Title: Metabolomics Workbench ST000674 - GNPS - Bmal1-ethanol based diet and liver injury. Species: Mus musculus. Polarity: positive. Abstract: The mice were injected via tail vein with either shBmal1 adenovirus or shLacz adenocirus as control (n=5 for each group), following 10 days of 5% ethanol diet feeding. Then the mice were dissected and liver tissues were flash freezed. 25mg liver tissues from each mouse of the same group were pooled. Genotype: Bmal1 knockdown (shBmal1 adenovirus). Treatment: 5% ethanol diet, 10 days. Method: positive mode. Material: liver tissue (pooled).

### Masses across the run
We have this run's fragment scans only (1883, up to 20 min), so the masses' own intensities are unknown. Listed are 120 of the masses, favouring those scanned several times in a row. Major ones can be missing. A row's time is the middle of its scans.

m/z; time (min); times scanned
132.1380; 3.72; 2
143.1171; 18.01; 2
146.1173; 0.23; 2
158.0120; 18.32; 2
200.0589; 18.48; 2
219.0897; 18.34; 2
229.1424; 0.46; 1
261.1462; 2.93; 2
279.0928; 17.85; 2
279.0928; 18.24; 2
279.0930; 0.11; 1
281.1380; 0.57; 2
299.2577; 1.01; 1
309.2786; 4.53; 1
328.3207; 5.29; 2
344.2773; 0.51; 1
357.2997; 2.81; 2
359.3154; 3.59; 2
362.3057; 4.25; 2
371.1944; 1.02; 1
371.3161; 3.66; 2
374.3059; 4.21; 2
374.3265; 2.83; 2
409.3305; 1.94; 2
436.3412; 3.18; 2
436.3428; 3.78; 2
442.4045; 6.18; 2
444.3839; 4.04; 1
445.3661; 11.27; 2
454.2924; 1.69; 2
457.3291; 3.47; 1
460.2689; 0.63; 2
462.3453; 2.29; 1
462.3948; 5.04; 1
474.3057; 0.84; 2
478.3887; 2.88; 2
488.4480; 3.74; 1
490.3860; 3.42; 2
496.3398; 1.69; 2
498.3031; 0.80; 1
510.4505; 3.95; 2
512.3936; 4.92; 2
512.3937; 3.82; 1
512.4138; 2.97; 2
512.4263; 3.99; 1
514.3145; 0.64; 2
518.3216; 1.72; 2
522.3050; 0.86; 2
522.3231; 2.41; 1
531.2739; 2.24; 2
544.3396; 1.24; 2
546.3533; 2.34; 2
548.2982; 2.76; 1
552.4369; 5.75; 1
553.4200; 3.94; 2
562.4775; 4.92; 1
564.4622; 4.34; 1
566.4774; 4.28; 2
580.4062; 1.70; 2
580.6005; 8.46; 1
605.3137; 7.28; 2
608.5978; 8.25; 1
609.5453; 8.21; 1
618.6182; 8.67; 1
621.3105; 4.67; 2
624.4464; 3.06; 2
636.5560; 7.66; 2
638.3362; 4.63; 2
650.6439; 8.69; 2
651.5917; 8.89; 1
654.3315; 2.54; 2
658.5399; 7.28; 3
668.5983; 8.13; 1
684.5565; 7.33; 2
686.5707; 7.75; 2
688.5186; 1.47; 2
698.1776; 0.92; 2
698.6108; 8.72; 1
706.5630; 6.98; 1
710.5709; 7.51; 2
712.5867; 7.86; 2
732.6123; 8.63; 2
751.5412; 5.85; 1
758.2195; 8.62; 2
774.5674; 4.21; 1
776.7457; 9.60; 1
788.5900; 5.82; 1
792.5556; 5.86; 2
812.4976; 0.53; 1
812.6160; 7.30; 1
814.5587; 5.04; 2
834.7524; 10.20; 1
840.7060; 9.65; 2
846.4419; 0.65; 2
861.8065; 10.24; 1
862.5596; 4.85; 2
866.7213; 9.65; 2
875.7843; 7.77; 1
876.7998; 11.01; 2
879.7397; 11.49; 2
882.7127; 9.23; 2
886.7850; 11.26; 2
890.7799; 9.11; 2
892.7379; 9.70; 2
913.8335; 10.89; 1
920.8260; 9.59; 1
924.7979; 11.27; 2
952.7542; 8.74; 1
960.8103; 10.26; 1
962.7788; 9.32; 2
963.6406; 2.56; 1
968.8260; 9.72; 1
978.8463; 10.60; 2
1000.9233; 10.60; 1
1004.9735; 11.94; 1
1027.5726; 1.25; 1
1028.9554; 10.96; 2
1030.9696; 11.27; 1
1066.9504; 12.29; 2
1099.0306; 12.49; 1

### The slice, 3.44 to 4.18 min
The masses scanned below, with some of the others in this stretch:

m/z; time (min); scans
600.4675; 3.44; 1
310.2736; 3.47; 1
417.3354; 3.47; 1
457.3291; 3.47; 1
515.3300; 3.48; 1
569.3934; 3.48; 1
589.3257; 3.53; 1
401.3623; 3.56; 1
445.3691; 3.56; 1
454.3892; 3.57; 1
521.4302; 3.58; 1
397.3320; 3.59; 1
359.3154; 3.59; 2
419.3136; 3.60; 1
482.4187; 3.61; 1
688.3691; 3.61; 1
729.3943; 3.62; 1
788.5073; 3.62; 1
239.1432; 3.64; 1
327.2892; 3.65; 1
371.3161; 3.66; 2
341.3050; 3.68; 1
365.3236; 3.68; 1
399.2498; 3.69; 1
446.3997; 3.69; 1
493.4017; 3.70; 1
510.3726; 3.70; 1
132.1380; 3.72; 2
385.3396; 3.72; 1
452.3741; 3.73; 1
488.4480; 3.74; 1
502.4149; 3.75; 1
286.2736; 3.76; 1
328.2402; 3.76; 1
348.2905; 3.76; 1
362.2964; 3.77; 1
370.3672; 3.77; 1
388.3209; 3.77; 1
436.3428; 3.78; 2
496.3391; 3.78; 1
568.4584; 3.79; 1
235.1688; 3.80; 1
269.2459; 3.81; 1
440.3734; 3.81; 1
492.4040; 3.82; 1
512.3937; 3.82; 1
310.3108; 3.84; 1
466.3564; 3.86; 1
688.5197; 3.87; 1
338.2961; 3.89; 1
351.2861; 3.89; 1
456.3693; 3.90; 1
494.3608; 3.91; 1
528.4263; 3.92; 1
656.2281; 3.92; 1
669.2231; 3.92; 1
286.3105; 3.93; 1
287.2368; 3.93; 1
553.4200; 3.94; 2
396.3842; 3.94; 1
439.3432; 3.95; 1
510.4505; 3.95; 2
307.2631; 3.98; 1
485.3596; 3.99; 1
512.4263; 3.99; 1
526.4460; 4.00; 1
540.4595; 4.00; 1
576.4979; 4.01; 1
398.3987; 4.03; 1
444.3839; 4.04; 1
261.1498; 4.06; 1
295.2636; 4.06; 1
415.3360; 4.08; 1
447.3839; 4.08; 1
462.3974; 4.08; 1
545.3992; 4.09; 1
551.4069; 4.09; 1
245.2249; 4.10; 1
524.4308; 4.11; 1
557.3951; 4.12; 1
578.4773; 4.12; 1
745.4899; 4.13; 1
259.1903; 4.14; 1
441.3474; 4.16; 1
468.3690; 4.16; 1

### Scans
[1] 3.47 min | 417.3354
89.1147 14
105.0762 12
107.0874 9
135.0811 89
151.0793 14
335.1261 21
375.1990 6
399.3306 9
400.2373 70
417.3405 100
Tentative composition C27H45O3+.

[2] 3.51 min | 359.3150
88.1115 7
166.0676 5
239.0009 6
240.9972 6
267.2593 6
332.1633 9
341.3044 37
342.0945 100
Tentative composition C21H43O4+.

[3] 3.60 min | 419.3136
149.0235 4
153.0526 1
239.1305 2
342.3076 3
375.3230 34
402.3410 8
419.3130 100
Tentative composition C24H44NaO4+. Estimated probability 0.81.
Peaks: 375.3230 = C23H44NaO2+ (loss of CO2) | 419.3130 = C24H44NaO4+ (precursor)

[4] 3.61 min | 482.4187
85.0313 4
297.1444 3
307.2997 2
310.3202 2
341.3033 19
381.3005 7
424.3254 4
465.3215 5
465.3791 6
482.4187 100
Tentative formulas, best first: C29H56NO4+ 0.32.

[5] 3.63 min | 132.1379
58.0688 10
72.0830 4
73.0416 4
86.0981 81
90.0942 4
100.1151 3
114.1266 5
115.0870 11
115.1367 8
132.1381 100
Tentative composition C7H18NO+. This spectrum alone may not be enough to confirm it.

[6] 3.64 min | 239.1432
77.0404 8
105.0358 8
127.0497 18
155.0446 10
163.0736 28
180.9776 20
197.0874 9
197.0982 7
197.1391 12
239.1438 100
Unassigned.

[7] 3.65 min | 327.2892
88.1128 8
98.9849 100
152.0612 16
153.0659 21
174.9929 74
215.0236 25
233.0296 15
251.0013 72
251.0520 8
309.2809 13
Tentative composition C20H39O3+. Possibly formed in the source.

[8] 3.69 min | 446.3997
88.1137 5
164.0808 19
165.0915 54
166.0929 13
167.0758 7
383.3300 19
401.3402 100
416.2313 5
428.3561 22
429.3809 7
Tentative composition C29H52NO2+. This scan alone may not settle the call. Estimated probability 0.85.
Peaks: 165.0915 = C10H13O2+ | 383.3300 = C27H43O+ | 401.3402 = C27H45O2+ (loss of C2H7N)

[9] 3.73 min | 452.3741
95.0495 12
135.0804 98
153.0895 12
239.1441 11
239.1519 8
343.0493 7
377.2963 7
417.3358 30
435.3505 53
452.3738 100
Neutral losses: H2O + NH3 to 417.3358. By mass alone: 95.0495 C6H7O+.

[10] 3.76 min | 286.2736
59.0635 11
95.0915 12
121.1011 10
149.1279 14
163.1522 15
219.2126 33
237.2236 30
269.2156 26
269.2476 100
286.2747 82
Tentative composition C17H36NO2+.

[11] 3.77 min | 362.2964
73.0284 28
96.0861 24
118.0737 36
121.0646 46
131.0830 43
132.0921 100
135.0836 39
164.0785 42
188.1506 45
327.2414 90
By mass alone: 73.0284 C3H5O2+.

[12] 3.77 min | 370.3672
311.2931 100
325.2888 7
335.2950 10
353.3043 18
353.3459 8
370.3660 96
Neutral losses: C3H9N to 311.2931. Tentative formulas, best first: C23H48NO2+ 0.25.

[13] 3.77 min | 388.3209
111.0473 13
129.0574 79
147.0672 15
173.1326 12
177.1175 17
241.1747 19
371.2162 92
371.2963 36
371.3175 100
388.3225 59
Neutral losses: NH3 to 371.2963. By mass alone: 173.1326 C13H17+.

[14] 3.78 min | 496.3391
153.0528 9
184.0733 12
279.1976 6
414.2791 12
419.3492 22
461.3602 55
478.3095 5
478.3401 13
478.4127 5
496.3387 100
Tentative composition C24H51NO7P+.

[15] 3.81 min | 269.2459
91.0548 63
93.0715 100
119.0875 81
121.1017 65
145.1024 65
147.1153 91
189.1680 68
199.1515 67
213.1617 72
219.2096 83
Tentative composition C17H33O2+. This ion alone may not settle the call.

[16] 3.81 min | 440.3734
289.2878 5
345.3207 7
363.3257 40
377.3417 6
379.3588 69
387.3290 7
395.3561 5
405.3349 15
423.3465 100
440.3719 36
Tentative composition C26H50NO4+. Estimated probability 0.73.
Peaks: 289.2878 = C21H37+ | 363.3257 = C24H43O2+ (loss of C2H7NO2) | 377.3417 = C25H45O2+ (loss of CH5NO2) | 379.3588 = C25H47O2+ (loss of CH3NO2) | 405.3349 = C26H45O3+ (loss of H2O + NH3) | 423.3465 = C26H47O4+ (loss of NH3) | 440.3719 = C26H50NO4+ (precursor)

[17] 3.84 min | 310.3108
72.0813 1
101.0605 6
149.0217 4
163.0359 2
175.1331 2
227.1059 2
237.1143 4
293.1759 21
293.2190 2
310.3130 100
By mass alone: 101.0605 C5H9O2+, 72.0813 C4H10N+.

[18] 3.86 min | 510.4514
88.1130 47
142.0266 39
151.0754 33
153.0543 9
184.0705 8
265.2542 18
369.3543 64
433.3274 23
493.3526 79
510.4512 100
By mass alone: 88.1130 C5H14N+.

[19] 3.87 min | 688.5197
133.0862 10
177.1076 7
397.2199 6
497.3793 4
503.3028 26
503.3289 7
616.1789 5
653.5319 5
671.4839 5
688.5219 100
Tentative composition C34H74NO12+. This spectrum alone may not be enough to confirm it.

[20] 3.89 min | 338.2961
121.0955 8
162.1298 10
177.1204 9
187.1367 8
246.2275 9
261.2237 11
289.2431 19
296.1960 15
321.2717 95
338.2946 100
Tentative composition C21H38NO2+. What was isolated is the M+2 isotope of that ion.

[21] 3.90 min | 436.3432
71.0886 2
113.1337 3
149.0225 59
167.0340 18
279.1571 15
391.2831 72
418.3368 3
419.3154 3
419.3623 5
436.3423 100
Ion C26H46NO4+, likely [M+NH4]+ of C26H42O4; structure open. Estimated probability 0.94. Likely class: Benzene and substituted derivatives.
Peaks: 149.0225 = C8H5O3+ | 167.0340 = C8H7O4+ | 391.2831 = C24H39O4+ (loss of C2H7N) | 419.3154 = C26H43O4+ (loss of NH3) | 436.3423 = C26H46NO4+ (precursor)

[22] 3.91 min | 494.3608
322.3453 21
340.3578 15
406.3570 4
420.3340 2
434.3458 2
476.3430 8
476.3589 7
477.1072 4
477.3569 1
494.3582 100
Likely the lipid LPE O-20:1 (C25H52NO6P, [M+H]+). Estimated probability 0.86.
Peaks: 322.3453 = C22H44N+ | 340.3578 = C22H46NO+ | 494.3582 = C25H53NO6P+ (precursor)

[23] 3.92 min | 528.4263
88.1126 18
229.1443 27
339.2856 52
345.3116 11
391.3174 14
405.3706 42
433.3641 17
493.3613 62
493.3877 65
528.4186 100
By mass alone: 88.1126 C5H14N+.

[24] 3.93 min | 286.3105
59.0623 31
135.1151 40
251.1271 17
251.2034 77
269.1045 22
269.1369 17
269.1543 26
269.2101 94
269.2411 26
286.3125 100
Not annotated.

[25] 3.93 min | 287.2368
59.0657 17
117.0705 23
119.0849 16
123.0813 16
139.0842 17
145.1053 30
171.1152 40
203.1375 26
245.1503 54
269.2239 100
By mass alone: 123.0813 C8H11O+, 119.0849 C9H11+, 117.0705 C9H9+.

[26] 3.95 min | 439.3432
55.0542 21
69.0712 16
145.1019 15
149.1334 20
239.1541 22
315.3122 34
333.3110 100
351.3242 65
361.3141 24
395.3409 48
By mass alone: 149.1334 C11H17+, 145.1019 C11H13+, 55.0542 C4H7+.

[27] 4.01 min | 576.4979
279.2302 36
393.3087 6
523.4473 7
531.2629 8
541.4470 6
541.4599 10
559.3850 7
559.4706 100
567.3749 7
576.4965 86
Ion C36H66NO4+, likely [M+NH4]+ of C36H62O4; structure open. This scan alone may not settle the call. Estimated probability 0.92.
Peaks: 541.4599 = C36H61O3+ (loss of H2O + NH3) | 559.4706 = C36H63O4+ (loss of NH3) | 576.4965 = C36H66NO4+ (precursor)

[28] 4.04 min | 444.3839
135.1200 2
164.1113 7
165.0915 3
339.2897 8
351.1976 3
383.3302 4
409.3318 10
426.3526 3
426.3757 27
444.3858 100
Tentative composition C29H50NO2+. This scan alone may not settle the call.

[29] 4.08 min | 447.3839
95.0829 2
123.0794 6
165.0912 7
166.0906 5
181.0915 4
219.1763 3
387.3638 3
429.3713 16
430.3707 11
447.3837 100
Ion C29H51O3+, likely [M+H]+ of C29H50O3; structure open.

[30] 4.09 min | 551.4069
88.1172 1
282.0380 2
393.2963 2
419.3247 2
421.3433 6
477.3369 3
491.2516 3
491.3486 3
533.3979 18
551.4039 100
Neutral losses: H2O to 533.3979. Tentative formulas, best first: C34H56NaO4+ 0.26.

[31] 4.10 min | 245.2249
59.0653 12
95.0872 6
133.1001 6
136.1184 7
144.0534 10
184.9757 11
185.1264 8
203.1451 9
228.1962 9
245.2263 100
The ion is C18H29+. Possibly formed in the source.

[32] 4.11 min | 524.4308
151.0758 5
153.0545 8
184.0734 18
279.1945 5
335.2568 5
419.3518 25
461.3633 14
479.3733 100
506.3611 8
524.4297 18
Neutral losses: C2H7N to 479.3733. Tentative formulas, best first: C31H58NO5+ 0.76. If C31H58NO5+: assigned product ions: 479.3733 C29H51O5+, 461.3633 C29H49O4+, 419.3518 C27H47O3+, 335.2568 C21H35O3+, 279.1945 C17H27O3+, 153.0545 C8H9O3+, 151.0758 C9H11O2+.

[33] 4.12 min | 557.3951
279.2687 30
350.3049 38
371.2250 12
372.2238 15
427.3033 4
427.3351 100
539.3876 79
Tentative composition C30H57N2O5S+. Estimated probability 0.68.
Peaks: 279.2687 = C19H35O+ | 350.3049 = C22H40NO2+ | 371.2250 = C20H35O4S+ | 427.3351 = C24H47N2O2S+ | 539.3876 = C30H55N2O4S+ (loss of H2O)

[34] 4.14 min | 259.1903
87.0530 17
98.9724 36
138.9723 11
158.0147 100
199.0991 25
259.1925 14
Tentative composition C14H27O4+.

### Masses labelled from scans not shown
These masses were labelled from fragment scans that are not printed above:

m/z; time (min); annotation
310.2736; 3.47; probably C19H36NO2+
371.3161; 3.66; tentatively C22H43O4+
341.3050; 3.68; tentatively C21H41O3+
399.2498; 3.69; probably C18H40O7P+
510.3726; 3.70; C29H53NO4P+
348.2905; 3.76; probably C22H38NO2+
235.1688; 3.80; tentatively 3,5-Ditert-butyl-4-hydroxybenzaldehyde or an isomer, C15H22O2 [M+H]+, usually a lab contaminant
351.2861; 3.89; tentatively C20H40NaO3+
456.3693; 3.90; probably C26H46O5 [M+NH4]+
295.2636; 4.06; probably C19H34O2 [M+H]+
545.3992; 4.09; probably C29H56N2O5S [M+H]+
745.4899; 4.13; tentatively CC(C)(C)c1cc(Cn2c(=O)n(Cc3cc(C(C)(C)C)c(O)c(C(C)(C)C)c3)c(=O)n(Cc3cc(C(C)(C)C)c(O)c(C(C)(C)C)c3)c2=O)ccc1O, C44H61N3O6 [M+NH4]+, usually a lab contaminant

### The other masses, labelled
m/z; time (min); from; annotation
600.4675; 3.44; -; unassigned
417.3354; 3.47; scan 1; tentatively C27H45O3+
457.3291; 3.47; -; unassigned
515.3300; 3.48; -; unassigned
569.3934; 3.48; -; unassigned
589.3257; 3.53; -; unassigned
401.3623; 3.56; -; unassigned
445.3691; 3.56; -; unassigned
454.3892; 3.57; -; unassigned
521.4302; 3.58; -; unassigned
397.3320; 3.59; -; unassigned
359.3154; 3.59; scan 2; tentatively C21H43O4+
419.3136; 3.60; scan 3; tentatively C24H44NaO4+
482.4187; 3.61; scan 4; unassigned
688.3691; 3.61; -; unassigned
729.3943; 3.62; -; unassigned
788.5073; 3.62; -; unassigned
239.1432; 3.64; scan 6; unassigned
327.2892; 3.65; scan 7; tentatively C20H39O3+
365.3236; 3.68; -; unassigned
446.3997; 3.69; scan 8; tentatively C29H52NO2+
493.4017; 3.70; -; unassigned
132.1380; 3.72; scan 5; tentatively C7H18NO+
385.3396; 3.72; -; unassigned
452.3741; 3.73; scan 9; unassigned
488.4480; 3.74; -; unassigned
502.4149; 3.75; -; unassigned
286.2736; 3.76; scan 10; tentatively C17H36NO2+
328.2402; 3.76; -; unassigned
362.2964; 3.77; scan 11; unassigned
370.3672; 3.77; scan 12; unassigned
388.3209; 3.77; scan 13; unassigned
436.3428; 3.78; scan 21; probably C26H42O4 [M+NH4]+
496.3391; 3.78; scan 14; tentatively C24H51NO7P+
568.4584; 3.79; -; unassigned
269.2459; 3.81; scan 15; tentatively C17H33O2+
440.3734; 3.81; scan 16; tentatively C26H50NO4+
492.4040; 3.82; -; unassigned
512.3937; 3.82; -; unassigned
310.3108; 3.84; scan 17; unassigned
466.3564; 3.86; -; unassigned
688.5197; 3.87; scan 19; tentatively C34H74NO12+
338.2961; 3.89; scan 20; perhaps an isotope peak of C21H38NO2+
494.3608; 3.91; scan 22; likely LPE O-20:1, C25H52NO6P [M+H]+
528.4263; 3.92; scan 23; unassigned
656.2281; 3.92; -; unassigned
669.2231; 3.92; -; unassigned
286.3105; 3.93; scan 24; unassigned
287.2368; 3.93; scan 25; unassigned
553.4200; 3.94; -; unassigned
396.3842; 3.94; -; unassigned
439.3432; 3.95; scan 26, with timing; probably [M+H]+ of the molecule that gives 456.3693 (C26H46O5)
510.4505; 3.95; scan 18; unassigned
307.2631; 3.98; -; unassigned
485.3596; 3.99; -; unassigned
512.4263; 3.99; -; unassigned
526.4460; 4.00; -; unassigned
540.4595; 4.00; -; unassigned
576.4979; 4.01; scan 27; probably C36H62O4 [M+NH4]+
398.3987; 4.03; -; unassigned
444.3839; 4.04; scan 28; tentatively C29H50NO2+
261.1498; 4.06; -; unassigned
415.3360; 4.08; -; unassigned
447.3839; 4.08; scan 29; probably C29H50O3 [M+H]+
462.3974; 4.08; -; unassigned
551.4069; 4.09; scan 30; unassigned
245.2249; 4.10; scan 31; probably C18H29+
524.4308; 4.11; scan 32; unassigned
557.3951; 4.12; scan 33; tentatively C30H57N2O5S+
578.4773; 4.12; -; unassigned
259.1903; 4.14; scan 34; tentatively C14H27O4+
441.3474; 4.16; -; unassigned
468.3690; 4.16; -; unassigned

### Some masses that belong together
- At 3.90 min, 2 masses probably come from one molecule, C26H46O5: 456.3693 [M+NH4]+ and 439.3432 [M+H]+.